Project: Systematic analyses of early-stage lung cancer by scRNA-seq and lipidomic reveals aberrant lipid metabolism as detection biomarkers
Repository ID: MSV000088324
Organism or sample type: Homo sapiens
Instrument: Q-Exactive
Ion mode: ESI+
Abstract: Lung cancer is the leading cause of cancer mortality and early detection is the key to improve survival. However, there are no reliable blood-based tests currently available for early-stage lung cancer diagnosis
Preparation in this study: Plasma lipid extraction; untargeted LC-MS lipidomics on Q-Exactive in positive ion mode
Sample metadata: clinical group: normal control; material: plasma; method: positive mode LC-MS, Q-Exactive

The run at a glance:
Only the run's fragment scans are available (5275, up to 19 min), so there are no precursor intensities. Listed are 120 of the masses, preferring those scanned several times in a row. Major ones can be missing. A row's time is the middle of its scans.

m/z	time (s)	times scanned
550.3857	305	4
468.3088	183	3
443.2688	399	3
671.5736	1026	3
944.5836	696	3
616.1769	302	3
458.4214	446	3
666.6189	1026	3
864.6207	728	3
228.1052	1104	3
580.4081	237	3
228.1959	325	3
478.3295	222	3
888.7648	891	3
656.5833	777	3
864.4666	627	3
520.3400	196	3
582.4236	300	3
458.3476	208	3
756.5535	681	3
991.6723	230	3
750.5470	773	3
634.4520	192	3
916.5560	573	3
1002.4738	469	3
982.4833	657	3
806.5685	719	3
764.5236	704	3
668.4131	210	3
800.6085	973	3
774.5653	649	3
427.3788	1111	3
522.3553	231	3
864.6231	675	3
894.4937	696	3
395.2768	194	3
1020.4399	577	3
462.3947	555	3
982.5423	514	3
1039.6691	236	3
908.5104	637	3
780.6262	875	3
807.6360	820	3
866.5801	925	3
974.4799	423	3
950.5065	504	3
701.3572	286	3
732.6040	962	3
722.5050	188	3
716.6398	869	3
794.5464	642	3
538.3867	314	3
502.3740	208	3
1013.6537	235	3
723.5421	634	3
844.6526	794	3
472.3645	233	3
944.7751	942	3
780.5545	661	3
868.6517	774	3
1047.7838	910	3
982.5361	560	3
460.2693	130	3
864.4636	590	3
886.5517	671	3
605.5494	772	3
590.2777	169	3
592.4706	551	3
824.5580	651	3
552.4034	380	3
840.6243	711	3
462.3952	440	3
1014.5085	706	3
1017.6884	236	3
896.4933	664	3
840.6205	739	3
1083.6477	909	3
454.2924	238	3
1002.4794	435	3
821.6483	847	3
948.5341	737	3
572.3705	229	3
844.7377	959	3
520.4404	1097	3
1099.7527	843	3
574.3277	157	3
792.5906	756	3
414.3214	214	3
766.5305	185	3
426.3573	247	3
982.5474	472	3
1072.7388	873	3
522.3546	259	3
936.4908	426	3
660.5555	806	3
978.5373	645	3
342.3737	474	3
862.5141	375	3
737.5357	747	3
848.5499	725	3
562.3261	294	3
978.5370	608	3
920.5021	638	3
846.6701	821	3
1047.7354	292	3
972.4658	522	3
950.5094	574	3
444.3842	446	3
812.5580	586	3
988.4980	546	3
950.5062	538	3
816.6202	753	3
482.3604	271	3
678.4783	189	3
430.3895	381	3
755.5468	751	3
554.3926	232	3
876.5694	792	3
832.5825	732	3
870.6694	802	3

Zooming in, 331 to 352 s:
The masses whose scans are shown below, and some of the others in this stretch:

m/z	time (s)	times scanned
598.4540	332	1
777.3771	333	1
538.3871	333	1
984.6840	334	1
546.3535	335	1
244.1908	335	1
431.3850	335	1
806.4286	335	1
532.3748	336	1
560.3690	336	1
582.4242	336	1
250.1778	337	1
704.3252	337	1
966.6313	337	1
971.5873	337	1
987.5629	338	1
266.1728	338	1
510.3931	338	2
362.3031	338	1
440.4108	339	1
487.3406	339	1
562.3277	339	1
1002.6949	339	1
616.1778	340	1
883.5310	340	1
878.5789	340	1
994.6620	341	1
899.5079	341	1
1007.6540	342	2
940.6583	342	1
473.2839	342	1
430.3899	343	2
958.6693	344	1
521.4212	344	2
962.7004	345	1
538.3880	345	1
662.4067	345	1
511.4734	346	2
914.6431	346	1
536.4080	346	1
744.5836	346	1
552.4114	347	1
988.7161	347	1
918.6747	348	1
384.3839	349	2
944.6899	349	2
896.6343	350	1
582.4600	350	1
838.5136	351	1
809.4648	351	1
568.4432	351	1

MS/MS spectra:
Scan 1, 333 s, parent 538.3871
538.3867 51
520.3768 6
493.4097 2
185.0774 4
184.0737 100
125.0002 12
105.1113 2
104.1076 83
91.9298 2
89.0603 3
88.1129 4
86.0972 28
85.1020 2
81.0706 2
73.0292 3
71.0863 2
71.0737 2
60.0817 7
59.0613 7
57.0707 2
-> Lipid: LPC 19:0 (C27H56NO7P, [M+H]+). The spectrum gives chain length, not branching or attachment site.
Annotated peaks:
  60.0817 C3H10N+
  86.0972 C5H12N+
  104.1076 C5H14NO+
  125.0002 C2H6O4P+
  184.0737 C5H15NO4P+
  520.3768 C27H55NO6P+ loss of H2O
  538.3867 precursor

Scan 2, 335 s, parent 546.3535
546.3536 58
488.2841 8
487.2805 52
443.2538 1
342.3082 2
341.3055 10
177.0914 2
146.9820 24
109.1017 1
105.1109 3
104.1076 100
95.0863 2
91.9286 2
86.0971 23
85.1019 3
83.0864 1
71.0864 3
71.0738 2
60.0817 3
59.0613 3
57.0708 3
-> C26H54NNaO7P+; most likely C26H54NO7P as [M+Na]+. No structure assigned.
Annotated peaks:
  86.0971 C5H12N+
  104.1076 C5H14NO+
  146.9820 C2H5NaO4P+
  341.3055 C21H41O3+
  487.2805 C23H45NaO7P+ loss of C3H9N
  546.3536 precursor

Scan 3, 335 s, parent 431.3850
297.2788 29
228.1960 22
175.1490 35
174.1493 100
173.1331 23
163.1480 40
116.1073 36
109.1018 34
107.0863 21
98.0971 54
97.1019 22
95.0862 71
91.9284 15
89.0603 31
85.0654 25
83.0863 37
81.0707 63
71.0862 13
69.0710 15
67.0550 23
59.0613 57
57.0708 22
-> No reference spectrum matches. Tentative formulas, best first: C24H51N2O4+ 0.48. By mass alone: 109.1018 C8H13+, 107.0863 C8H11+, 98.0971 C6H12N+, 97.1019 C7H13+, 95.0862 C7H11+, 89.0603 C4H9O2+, 83.0863 C6H11+, 81.0707 C6H9+, 71.0862 C5H11+, 69.0710 C5H9+, 67.0550 C5H7+, 59.0613 C2H7N2+, 57.0708 C4H9+.

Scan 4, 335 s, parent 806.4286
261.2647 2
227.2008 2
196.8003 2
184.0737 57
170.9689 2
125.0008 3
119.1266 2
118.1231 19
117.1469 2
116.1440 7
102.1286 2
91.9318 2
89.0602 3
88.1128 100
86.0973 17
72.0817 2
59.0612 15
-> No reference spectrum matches. No formula scored well. By mass alone: 118.1231 C6H16NO+, 116.1440 C7H18N+, 88.1128 C5H14N+, 86.0973 C5H12N+, 59.0612 C2H7N2+.

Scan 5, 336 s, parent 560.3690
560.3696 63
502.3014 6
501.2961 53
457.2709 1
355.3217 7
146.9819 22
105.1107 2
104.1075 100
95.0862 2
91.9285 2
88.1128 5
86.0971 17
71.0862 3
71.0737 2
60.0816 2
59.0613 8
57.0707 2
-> Elutes with scan 1, and the two masses fit one molecule, C27H56NO7P, as [M+H]+ there and [M+Na]+ here. A weak lead: LPC 19:0, C27H56NO7P, [M+Na]+.
Annotated peaks:
  86.0971 C5H12N+
  88.1128 C5H14N+
  104.1075 C5H14NO+
  146.9819 C2H5NaO4P+
  355.3217 C22H43O3+
  501.2961 C24H47NaO7P+ loss of C3H9N
  560.3696 precursor

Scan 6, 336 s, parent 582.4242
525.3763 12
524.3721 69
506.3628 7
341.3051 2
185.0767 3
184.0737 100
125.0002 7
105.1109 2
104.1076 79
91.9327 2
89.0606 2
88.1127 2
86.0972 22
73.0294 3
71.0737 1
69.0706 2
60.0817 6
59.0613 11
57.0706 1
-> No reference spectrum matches. No formula scored well. By mass alone: 104.1076 C5H14NO+, 86.0972 C5H12N+, 60.0817 C3H10N+, 59.0613 C2H7N2+.

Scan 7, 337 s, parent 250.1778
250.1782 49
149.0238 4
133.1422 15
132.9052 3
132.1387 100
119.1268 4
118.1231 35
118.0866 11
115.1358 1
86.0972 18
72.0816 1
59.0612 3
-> [M+Na]+ of C13H25NO2; a weak lead is 13-aminotridec-8-enoic acid, NCCCCC=CCCCCCCC(=O)O or something close to it. This ion alone may not settle the call.
Annotated peaks:
  86.0972 C5H12N+ loss of C8H13NaO2
  118.0866 C5H12NO2+ loss of C8H13Na
  118.1231 C6H16NO+ loss of C7H9NaO
  132.1387 C7H18NO+ loss of C6H7NaO
  250.1782 precursor

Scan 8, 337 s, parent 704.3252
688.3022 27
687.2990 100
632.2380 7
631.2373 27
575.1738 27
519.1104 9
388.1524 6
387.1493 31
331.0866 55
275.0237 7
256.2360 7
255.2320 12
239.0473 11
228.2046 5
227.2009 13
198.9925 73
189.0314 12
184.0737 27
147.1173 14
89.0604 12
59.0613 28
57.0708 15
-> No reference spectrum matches. Tentative formulas, best first: C38H44F2N5O6+ 0.84. Assuming C38H44F2N5O6+: peaks explained: 687.2990 C38H41F2N4O6+, 631.2373 C34H33F2N4O6+, 575.1738 C30H25F2N4O6+, 519.1104 C26H17F2N4O6+, 227.2009 C14H27O2+, 147.1173 C11H15+, 59.0613 C2H7N2+, 57.0708 C4H9+. Losses from the precursor: NH3 to 687.2990.

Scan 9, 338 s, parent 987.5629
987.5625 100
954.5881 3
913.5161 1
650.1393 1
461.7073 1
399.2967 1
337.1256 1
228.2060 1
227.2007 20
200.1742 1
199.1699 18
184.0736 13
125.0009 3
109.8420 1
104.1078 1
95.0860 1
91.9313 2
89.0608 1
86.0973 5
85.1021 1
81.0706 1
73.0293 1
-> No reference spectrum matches. No formula scored well. By mass alone: 104.1078 C5H14NO+, 95.0860 C7H11+, 86.0973 C5H12N+.

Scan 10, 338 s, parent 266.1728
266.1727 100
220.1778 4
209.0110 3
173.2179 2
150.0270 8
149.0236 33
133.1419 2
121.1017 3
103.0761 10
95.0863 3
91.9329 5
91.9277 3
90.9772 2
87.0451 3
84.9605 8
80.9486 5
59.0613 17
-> Ion formula C13H25NNaO3+; adduct and structure open. This ion alone may not settle the call.

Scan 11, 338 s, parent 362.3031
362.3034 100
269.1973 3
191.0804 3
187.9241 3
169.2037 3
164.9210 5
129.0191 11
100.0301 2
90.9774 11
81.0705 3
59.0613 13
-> Ion formula C21H41NNaO2+; adduct and structure open. This ion alone may not settle the call.

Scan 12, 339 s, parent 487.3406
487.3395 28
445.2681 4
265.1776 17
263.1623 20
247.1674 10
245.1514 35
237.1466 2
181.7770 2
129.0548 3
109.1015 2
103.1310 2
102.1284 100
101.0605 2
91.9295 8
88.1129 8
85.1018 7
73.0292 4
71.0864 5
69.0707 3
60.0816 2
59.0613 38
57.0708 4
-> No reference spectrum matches. No formula scored well. By mass alone: 102.1284 C6H16N+, 88.1129 C5H14N+, 85.1018 C6H13+, 59.0613 C2H7N2+.

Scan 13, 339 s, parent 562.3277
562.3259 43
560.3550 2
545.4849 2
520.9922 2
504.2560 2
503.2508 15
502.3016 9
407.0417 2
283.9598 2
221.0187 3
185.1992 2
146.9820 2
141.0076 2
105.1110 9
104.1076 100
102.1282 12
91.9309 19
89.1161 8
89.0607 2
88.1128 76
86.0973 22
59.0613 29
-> Probably LPC 18:0, C26H54NO7P, as [M+K]+.
Annotated peaks:
  86.0973 C5H12N+
  88.1128 C5H14N+
  102.1282 C6H16N+
  104.1076 C5H14NO+
  562.3259 precursor

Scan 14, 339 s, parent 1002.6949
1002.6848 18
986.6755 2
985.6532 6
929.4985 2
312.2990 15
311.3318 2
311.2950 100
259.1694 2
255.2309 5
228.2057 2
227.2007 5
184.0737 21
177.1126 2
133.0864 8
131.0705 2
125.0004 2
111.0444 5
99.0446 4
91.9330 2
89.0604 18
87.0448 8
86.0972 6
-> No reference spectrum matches. No formula scored well. By mass alone: 89.0604 C4H9O2+, 87.0448 C4H7O2+, 86.0972 C5H12N+.

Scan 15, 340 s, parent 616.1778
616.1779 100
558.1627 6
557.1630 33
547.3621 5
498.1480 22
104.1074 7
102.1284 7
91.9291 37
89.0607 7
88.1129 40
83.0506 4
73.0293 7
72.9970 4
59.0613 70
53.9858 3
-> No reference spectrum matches. No formula scored well. By mass alone: 104.1074 C5H14NO+, 102.1284 C6H16N+, 89.0607 C4H9O2+, 88.1129 C5H14N+, 83.0506 C5H7O+, 73.0293 C3H5O2+, 59.0613 C2H7N2+.

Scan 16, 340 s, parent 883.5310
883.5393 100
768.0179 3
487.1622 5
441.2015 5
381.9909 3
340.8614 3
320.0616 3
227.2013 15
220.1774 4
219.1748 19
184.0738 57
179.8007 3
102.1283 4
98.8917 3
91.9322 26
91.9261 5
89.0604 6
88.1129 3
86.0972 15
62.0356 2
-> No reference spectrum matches. No formula scored well. By mass alone: 102.1283 C6H16N+, 89.0604 C4H9O2+, 88.1129 C5H14N+, 86.0972 C5H12N+.

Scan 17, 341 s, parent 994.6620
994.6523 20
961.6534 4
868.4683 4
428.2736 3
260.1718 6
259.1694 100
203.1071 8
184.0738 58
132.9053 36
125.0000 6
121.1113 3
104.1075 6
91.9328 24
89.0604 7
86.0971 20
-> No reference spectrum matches. No formula scored well. By mass alone: 104.1075 C5H14NO+, 89.0604 C4H9O2+, 86.0971 C5H12N+.

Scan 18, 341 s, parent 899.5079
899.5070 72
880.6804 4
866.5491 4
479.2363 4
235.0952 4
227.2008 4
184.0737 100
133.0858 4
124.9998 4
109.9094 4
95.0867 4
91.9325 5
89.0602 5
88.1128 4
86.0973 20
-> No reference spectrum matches. No formula scored well. By mass alone: 89.0602 C4H9O2+, 86.0973 C5H12N+.

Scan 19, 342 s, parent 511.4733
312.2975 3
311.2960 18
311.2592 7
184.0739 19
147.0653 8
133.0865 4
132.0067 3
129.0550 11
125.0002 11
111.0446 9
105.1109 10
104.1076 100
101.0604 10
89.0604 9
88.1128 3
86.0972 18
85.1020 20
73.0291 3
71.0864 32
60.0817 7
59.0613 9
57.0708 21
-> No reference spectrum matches. No formula scored well. By mass alone: 104.1076 C5H14NO+, 89.0604 C4H9O2+, 86.0972 C5H12N+, 85.1020 C6H13+, 71.0864 C5H11+, 60.0817 C3H10N+, 59.0613 C2H7N2+, 57.0708 C4H9+.

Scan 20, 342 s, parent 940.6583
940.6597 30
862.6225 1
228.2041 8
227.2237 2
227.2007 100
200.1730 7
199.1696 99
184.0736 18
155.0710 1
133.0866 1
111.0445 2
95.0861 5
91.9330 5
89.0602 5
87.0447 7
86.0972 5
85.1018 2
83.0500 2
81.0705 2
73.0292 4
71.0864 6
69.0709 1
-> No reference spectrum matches. No formula scored well. By mass alone: 95.0861 C7H11+, 87.0447 C4H7O2+, 86.0972 C5H12N+, 71.0864 C5H11+.

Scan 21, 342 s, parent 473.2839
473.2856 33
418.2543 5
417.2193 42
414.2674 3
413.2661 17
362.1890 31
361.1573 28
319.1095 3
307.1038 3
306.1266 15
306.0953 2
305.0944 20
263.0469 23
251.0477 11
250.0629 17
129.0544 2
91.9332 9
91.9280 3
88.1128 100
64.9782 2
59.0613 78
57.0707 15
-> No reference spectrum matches. No formula scored well. Losses from the precursor: C2H4O2 to 413.2661. By mass alone: 88.1128 C5H14N+, 59.0613 C2H7N2+, 57.0707 C4H9+.

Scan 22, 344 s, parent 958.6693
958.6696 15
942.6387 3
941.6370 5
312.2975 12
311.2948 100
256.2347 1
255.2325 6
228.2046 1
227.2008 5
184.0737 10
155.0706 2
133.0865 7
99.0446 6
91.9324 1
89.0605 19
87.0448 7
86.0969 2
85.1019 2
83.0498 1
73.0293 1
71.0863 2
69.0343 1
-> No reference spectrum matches. No formula scored well. By mass alone: 89.0605 C4H9O2+, 87.0448 C4H7O2+.

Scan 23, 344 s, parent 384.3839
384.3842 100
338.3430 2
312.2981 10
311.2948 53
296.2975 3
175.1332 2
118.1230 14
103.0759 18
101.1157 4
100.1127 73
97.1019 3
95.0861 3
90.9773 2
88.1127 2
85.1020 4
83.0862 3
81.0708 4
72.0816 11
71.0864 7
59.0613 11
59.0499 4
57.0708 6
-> [M+H]+ of C24H49NO2; a weak lead is Diethylaminoethyl stearate, CCCCCCCCCCCCCCCCCC(=O)OCCN(CC)CC or something close to it.
Annotated peaks:
  57.0708 C4H9+
  59.0499 C3H7O+
  71.0864 C5H11+
  72.0816 C4H10N+
  81.0708 C6H9+
  85.1020 C6H13+
  100.1127 C6H14N+
  103.0759 C5H11O2+
  118.1230 C6H16NO+
  296.2975 C19H38NO+ loss of C5H12O
  311.2948 C20H39O2+ loss of C4H11N
  384.3842 precursor

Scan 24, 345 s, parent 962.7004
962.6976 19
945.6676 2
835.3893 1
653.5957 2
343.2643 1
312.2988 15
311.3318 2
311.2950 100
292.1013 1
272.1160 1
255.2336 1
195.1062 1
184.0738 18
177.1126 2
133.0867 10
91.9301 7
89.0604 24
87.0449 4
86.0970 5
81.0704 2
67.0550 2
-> C48H100NO17+; most likely C48H96O17 as [M+NH4]+. No structure assigned.
Structure candidates for C48H96O17 [M+NH4]+, most likely first:
  CCCCCCCCCCCCCCCCCC(=O)OCCOCCOCCOCCOCCOCCOCCOCCOCCOCCOCCOCCOCCOCCOCCO (in silico), p=0.20
  something else, p=0.80
Annotated peaks:
  87.0449 C4H7O2+
  89.0604 C4H9O2+
  133.0867 C6H13O3+
  311.2950 C20H39O2+
  962.6976 precursor

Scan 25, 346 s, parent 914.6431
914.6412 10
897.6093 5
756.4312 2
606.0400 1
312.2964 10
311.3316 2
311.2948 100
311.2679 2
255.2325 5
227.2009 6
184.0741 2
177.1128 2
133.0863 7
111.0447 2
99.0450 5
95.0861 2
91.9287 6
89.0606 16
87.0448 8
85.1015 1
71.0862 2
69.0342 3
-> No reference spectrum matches. No formula scored well. By mass alone: 89.0606 C4H9O2+, 87.0448 C4H7O2+.

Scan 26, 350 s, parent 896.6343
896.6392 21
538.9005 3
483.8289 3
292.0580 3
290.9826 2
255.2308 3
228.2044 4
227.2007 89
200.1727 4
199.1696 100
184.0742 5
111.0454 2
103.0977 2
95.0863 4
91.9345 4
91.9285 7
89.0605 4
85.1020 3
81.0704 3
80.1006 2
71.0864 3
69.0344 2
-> Best ion formula, uncertain: C44H91NNaO15+. This ion alone may not settle the call.
Annotated peaks:
  95.0863 C7H11+
  199.1696 C12H23O2+
  227.2007 C14H27O2+
  896.6392 precursor

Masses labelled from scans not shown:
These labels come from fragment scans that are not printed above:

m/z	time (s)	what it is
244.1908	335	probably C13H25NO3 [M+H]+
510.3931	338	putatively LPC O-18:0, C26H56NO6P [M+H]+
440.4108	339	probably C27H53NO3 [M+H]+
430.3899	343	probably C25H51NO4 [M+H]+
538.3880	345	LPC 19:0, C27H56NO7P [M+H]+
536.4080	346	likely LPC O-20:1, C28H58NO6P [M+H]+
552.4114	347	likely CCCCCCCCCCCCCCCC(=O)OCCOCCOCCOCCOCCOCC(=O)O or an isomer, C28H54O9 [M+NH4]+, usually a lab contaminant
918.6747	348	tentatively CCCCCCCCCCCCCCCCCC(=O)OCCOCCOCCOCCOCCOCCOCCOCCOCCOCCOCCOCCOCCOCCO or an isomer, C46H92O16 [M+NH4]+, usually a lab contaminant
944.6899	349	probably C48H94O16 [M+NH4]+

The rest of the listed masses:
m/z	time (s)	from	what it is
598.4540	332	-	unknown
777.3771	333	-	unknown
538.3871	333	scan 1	LPC 19:0, C27H56NO7P [M+H]+
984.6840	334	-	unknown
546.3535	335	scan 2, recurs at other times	probably C26H54NO7P [M+Na]+ (perhaps background, or a peak's tail)
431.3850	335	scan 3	unknown
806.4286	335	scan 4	unknown
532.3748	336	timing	probably [M+Na]+ of the molecule that gives 510.3931 (putatively LPC O-18:0)
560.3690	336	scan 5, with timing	probably [M+Na]+ of the molecule that gives 538.3871 (LPC 19:0)
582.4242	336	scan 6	unknown
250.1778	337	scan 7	tentatively 13-aminotridec-8-enoic acid or an isomer, C13H25NO2 [M+Na]+
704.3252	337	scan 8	unknown
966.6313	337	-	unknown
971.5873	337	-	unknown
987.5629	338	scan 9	unknown
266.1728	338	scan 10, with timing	probably [M+Na]+ of the molecule that gives 244.1908 (C13H25NO3)
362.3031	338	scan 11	probably C21H41NNaO2+
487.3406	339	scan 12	unknown
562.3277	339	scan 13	likely LPC 18:0, C26H54NO7P [M+K]+
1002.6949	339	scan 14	unknown
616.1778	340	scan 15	unknown
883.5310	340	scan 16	unknown
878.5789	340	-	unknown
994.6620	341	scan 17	unknown
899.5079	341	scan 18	unknown
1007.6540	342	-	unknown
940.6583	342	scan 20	unknown
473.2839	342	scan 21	unknown
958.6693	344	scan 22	unknown
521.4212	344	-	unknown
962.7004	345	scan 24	probably C48H96O17 [M+NH4]+
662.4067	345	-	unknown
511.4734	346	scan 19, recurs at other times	unknown (perhaps background, or a peak's tail)
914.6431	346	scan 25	unknown
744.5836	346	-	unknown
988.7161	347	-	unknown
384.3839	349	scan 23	tentatively Diethylaminoethyl stearate or an isomer, C24H49NO2 [M+H]+, usually a lab contaminant
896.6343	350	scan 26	tentatively C44H91NNaO15+
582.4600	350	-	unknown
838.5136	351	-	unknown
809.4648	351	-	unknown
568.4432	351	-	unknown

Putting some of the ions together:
- At 333 s, 2 masses probably come from one molecule, LPC 19:0 (C27H56NO7P): 538.3871 [M+H]+ and 560.3690 [M+Na]+.
- At 335 s, 2 masses probably come from one molecule, C13H25NO3: 244.1908 [M+H]+ and 266.1728 [M+Na]+.
- At 338 s, 2 masses probably come from one molecule, putatively LPC O-18:0 (C26H56NO6P): 510.3931 [M+H]+ and 532.3748 [M+Na]+.